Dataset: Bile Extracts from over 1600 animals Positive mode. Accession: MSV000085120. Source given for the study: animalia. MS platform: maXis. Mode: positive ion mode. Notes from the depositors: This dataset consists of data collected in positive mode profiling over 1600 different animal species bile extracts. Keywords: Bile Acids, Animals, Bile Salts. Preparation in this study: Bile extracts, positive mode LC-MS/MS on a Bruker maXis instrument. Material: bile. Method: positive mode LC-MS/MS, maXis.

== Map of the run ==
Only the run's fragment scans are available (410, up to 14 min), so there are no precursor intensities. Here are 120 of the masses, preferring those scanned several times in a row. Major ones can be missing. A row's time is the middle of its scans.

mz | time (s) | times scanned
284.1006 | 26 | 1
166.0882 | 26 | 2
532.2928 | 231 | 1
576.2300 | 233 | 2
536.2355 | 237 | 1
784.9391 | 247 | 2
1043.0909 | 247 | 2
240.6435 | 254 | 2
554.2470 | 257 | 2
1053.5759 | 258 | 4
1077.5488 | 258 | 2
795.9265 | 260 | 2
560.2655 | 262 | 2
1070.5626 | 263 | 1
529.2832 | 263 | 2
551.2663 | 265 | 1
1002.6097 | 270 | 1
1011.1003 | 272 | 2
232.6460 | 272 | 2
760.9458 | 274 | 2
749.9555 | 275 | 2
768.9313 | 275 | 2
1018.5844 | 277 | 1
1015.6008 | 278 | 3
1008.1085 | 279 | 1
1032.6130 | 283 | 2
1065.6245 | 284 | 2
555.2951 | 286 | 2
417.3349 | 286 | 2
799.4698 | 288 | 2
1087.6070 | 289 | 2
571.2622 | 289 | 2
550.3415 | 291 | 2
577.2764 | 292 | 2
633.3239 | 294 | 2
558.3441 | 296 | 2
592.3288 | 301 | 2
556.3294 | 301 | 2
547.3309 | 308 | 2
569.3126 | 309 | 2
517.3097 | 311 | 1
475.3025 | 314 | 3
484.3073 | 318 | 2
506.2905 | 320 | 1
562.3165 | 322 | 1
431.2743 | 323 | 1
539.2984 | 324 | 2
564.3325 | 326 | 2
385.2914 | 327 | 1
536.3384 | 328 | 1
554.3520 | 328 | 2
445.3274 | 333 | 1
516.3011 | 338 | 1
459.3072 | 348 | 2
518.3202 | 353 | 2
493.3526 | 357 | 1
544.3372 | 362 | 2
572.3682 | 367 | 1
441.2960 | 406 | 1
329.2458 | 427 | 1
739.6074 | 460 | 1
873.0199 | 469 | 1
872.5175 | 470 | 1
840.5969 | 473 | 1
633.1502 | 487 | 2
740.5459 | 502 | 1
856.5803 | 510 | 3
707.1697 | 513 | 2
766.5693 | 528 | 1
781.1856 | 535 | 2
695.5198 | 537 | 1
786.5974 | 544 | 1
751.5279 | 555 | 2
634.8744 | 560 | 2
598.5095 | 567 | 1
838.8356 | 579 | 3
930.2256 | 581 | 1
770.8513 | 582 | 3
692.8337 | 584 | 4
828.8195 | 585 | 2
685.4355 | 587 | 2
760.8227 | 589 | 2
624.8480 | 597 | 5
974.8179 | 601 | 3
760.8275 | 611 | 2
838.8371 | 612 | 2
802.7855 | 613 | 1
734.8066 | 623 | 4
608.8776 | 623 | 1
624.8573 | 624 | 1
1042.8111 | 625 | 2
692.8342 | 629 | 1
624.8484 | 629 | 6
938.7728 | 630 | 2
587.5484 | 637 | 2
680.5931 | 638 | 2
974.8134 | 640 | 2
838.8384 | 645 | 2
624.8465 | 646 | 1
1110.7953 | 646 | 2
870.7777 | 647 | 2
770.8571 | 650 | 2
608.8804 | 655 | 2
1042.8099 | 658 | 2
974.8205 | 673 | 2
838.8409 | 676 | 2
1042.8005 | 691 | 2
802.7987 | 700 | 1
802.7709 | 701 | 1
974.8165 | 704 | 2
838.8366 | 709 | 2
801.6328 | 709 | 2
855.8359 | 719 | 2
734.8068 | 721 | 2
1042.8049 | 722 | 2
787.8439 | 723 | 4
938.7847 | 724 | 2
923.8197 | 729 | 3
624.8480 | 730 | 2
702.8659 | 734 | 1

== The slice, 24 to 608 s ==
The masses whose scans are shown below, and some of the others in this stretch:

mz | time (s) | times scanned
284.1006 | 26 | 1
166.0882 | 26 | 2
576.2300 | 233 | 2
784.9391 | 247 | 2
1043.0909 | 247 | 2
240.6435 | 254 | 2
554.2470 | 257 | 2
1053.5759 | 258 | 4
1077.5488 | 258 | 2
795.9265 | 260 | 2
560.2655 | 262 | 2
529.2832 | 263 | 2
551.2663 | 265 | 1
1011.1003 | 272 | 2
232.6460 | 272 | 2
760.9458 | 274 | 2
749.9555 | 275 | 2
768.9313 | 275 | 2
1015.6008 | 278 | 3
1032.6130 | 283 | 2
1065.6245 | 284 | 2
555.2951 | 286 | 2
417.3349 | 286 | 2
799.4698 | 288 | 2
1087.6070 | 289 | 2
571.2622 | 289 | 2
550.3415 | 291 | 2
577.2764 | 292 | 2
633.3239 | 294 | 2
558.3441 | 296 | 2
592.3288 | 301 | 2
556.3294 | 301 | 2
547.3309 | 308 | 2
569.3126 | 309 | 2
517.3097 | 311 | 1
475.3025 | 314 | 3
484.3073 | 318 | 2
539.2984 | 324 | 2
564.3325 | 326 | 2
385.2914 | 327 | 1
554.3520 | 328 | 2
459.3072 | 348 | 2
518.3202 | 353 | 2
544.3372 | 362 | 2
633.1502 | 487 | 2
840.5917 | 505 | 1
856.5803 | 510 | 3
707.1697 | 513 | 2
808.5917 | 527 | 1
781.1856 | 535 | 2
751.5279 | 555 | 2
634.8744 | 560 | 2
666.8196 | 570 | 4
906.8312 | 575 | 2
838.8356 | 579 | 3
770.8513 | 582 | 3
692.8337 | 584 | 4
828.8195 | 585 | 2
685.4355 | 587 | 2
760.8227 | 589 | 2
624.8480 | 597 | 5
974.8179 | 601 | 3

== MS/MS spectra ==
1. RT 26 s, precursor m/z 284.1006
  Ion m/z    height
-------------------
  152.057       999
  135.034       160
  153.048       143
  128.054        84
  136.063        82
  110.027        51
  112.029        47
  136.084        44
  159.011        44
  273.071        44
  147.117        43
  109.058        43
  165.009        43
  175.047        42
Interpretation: Best ion formula, uncertain: C10H14N5O5+. This scan alone may not settle the call. (p = 0.69).
Fragment ions: 152.057 C5H6N5O+ loss of C5H8O4 | 175.047 C4H7N4O4+ loss of C6H7NO

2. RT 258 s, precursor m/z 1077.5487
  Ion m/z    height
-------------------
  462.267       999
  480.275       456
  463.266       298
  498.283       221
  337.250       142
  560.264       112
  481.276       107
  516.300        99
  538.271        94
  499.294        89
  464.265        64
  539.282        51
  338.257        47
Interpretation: Best ion formula, uncertain: C52H89N2O17S2+. Another ion of the same compound would help confirm this. (p = 0.65)

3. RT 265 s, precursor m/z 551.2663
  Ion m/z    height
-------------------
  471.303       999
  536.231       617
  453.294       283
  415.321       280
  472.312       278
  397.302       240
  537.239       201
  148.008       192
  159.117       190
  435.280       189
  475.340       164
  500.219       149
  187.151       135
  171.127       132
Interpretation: Composition C27H44NaO8S+; not identified further. Another ion of the same compound would help confirm this.

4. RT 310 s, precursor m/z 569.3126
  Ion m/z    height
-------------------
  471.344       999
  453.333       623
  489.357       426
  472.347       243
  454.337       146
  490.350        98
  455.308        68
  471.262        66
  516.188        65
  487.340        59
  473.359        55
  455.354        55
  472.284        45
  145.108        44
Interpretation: Likely formula C28H50O8S ([M+Na]+, ion C28H50NaO8S+). (p = 0.93). Likely class: Steroids and steroid derivatives.
Fragment ions: 453.333 C25H50NaO3S+ loss of C3O5 | 471.344 C28H48NaO4+ loss of H2O4S | 473.359 C28H50NaO4+ loss of O4S | 487.340 C28H48NaO5+ loss of H2O3S | 489.357 C28H50NaO5+ loss of SO3

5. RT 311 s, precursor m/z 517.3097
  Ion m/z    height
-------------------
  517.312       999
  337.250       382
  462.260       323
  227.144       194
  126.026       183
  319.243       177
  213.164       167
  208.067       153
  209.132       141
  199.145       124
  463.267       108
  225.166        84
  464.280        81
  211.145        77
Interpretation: Mass differences fit C6H12O6 to 337.250. Formula: undetermined. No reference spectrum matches.

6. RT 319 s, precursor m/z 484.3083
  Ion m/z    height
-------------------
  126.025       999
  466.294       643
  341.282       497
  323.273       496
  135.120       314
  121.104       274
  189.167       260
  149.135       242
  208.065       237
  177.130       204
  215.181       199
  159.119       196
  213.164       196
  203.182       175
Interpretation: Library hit: Taurolithocholic acid; C26H45NO5S; [M+H]+; CC(CCC(=O)NCCS(=O)(=O)O)C1CCC2C3CCC4CC(O)CCC4(C)C3CCC12C. Ambiguous: CC(CCC(=O)NCCS(=O)(=O)O)C1CCC2C3CCC4CCCCC4(C)C3CC(O)C12C fits too.
Fragment ions: 159.119 C9H19S+ | 177.130 C9H21OS+ | 189.167 C11H25S+ | 203.182 C12H27S+ | 208.065 C7H14NO4S+ | 213.164 C16H21+ | 323.273 C24H35+ | 341.282 C24H37O+ | 466.294 C26H44NO4S+ loss of H2O

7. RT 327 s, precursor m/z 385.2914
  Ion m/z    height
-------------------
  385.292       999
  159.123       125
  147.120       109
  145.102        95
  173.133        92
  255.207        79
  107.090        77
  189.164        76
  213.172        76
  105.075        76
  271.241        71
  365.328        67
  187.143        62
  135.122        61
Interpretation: By mass alone: 145.102 C11H13+. Formula: undetermined. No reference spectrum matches.

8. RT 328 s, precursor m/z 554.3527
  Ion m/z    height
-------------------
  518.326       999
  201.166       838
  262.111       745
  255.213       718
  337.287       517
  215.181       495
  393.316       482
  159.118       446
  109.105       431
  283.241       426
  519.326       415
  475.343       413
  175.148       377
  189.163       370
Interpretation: Composition C30H52NO6S+; not identified further. (p = 0.96).
Fragment ions: 175.148 C13H19+ | 189.163 C14H21+ | 201.166 C12H25S+ | 262.111 C11H20NO4S+ | 283.241 C21H31+ | 337.287 C25H37+ | 518.326 C30H48NO4S+ loss of 2 H2O

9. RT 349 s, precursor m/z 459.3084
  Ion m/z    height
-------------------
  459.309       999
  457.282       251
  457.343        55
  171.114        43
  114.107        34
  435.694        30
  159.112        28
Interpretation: Best ion formula, uncertain: C28H43O5+. This scan alone may not settle the call.

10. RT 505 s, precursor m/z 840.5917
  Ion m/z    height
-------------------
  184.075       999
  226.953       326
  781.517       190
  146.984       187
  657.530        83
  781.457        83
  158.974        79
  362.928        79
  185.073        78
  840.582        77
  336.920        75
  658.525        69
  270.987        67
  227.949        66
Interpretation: Best ion formula, uncertain: C48H84NNaO7P+. (p = 0.76). Likely class: Glycerophospholipids. This scan alone may not settle the call.
Fragment ions: 146.984 C4H4O4P+ | 781.517 C45H75NaO7P+ loss of C3H9N | 840.582 precursor

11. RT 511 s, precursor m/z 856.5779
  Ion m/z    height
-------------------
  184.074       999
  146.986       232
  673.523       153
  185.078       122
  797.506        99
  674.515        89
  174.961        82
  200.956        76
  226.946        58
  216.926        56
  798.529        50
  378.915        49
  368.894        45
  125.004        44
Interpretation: Composition C48H84NNaO8P+; not identified further. This scan alone may not settle the call. (p = 0.93).
Fragment ions: 200.956 C4H3NaO6P+ | 797.506 C45H75NaO8P+ loss of C3H9N

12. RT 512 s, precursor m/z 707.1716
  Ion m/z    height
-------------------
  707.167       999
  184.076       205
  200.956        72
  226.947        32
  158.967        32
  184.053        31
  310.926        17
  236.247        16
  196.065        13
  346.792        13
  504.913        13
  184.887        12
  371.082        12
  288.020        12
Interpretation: Reads as siloxane background ion. This scan alone may not settle the call. (p = 0.93)

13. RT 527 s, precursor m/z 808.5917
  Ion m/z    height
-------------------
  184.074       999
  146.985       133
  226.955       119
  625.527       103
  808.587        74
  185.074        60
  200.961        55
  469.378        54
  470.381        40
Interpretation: Likely formula C46H82NO8P ([M+H]+, ion C46H83NO8P+). (p = 0.87). Likely class: Glycerophospholipids. This scan alone may not settle the call.
Fragment ions: 146.985 C4H4O4P+ | 469.378 C28H54O3P+ | 470.381 C27H52NO5+ | 808.587 precursor

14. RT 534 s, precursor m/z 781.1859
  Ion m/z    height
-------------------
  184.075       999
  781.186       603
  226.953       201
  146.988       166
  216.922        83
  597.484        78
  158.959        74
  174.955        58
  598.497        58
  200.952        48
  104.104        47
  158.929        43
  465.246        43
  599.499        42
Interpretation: Reads as siloxane background ion. This scan alone may not settle the call. (p = 0.93)

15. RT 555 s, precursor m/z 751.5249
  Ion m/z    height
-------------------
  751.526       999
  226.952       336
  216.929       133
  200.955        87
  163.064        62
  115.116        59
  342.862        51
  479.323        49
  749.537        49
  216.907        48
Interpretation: Best ion formula, uncertain: C43H76O8P+. Another ion of the same compound would help confirm this.

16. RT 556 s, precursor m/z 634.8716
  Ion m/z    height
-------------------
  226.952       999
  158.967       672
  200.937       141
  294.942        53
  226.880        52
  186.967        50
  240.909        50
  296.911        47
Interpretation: Reads as salt cluster ion. (p = 0.80)

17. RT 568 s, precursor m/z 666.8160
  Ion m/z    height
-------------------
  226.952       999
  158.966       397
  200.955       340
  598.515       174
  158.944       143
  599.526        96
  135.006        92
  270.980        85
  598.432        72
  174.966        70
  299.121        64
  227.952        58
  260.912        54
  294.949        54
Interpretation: Reads as inorganic or metal-containing ion. (p = 0.80)

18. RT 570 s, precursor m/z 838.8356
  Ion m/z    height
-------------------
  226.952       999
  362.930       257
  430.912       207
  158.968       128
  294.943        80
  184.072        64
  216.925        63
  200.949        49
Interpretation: Reads as salt cluster ion. (p = 0.89)

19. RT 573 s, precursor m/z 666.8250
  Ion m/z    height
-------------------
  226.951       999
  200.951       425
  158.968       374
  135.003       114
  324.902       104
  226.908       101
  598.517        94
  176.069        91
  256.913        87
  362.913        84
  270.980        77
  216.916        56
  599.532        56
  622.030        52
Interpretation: Reads as inorganic or metal-containing ion. (p = 0.80)

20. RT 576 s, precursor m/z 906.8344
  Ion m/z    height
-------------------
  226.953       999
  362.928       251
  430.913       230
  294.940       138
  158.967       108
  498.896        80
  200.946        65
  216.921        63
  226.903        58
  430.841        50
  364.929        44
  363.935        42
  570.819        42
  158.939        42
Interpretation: Likely salt cluster ion: C13H9O22F6Na12+. This scan alone may not settle the call. (p = 0.79)

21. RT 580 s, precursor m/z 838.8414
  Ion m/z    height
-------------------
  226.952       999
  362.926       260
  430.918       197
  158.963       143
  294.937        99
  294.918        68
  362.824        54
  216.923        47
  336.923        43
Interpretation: Reads as salt cluster ion. (p = 0.89)

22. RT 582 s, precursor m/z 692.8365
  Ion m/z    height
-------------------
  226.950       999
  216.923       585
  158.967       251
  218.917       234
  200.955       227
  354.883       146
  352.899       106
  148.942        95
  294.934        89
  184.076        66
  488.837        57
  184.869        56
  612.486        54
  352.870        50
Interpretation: Reads as inorganic or metal-containing ion. (p = 0.80)

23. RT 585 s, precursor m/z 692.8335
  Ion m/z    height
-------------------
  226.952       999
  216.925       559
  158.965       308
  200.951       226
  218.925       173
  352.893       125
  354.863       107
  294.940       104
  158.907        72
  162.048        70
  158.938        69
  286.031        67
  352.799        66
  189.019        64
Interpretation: Reads as inorganic or metal-containing ion. (p = 0.80)

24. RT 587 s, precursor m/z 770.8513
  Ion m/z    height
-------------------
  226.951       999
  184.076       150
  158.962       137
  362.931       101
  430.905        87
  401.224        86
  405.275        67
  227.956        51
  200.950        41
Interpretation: Reads as salt cluster ion. (p = 0.90)

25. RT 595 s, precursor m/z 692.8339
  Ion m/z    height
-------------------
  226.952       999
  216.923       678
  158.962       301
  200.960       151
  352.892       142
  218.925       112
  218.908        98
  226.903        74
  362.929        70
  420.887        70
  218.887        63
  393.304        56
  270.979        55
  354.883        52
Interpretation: Reads as inorganic or metal-containing ion. (p = 0.80)

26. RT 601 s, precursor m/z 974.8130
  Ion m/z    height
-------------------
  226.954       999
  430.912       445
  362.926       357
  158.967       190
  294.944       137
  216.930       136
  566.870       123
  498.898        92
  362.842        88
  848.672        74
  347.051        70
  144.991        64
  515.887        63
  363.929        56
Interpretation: Best ion formula, uncertain: C63H108NO6+. This scan alone may not settle the call. Some main peaks are unassigned, so the spectrum may be mixed.

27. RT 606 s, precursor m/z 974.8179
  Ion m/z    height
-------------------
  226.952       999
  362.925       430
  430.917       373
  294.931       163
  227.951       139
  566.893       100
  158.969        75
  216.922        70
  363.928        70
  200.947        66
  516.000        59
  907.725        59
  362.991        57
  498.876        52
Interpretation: Best ion formula, uncertain: C63H108NO6+. This scan alone may not settle the call. Some main peaks are unassigned, so the spectrum may be mixed.

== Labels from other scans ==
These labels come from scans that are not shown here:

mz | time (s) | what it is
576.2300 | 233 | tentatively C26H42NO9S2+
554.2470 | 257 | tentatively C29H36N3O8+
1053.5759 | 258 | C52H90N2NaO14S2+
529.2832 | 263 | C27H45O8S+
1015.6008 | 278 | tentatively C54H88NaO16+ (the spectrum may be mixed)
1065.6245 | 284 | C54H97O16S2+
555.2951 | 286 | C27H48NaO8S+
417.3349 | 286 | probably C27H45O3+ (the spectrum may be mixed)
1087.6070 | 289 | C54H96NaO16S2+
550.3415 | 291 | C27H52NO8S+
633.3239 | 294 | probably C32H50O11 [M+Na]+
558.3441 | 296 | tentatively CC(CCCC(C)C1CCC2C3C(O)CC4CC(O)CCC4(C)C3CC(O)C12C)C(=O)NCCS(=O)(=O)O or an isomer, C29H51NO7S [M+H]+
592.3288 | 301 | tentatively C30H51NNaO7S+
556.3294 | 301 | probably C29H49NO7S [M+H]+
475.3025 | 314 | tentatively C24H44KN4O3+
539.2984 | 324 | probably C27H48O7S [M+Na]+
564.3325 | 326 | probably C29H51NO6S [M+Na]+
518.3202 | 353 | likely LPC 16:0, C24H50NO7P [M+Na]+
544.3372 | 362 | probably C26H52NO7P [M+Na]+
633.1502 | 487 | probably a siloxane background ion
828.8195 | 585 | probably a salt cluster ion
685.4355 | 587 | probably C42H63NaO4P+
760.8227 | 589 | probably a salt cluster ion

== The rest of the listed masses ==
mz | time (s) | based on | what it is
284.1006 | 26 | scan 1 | tentatively C10H14N5O5+
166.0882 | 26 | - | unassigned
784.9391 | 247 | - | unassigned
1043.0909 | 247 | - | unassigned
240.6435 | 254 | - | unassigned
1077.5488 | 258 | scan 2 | tentatively C52H89N2O17S2+
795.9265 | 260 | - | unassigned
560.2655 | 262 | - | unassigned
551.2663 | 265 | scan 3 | probably C27H44NaO8S+
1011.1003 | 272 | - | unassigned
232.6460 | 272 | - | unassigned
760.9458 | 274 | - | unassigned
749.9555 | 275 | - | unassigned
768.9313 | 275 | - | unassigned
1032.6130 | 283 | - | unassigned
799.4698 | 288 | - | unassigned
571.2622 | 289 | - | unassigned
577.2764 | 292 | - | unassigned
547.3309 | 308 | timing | probably [M+H]+ of the molecule that gives 569.3126 (C28H50O8S)
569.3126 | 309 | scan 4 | probably C28H50O8S [M+Na]+
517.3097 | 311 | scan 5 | unassigned
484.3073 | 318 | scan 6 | putatively Taurolithocholic acid or an isomer, C26H45NO5S [M+H]+
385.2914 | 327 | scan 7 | unassigned
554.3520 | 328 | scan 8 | C30H52NO6S+
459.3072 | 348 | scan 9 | tentatively C28H43O5+
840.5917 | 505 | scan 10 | tentatively C48H84NNaO7P+
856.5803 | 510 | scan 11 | probably C48H84NNaO8P+
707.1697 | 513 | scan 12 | probably a siloxane background ion
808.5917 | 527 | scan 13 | probably C46H82NO8P [M+H]+
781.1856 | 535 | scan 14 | probably a siloxane background ion
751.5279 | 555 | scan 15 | tentatively C43H76O8P+
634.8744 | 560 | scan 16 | probably a salt cluster ion
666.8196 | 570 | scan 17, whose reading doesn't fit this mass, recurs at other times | unassigned (perhaps background, or a peak's tail)
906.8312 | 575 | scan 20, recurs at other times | probably a salt cluster ion (perhaps background, or a peak's tail)
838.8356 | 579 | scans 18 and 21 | probably a salt cluster ion
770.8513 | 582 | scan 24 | probably a salt cluster ion
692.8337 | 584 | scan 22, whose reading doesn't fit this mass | unassigned
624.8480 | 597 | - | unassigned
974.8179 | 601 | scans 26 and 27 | tentatively C63H108NO6+ (the spectrum may be mixed)

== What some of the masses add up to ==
- At 309 s, 2 masses probably come from one molecule, C28H50O8S: 569.3126 [M+Na]+ and 547.3309 [M+H]+.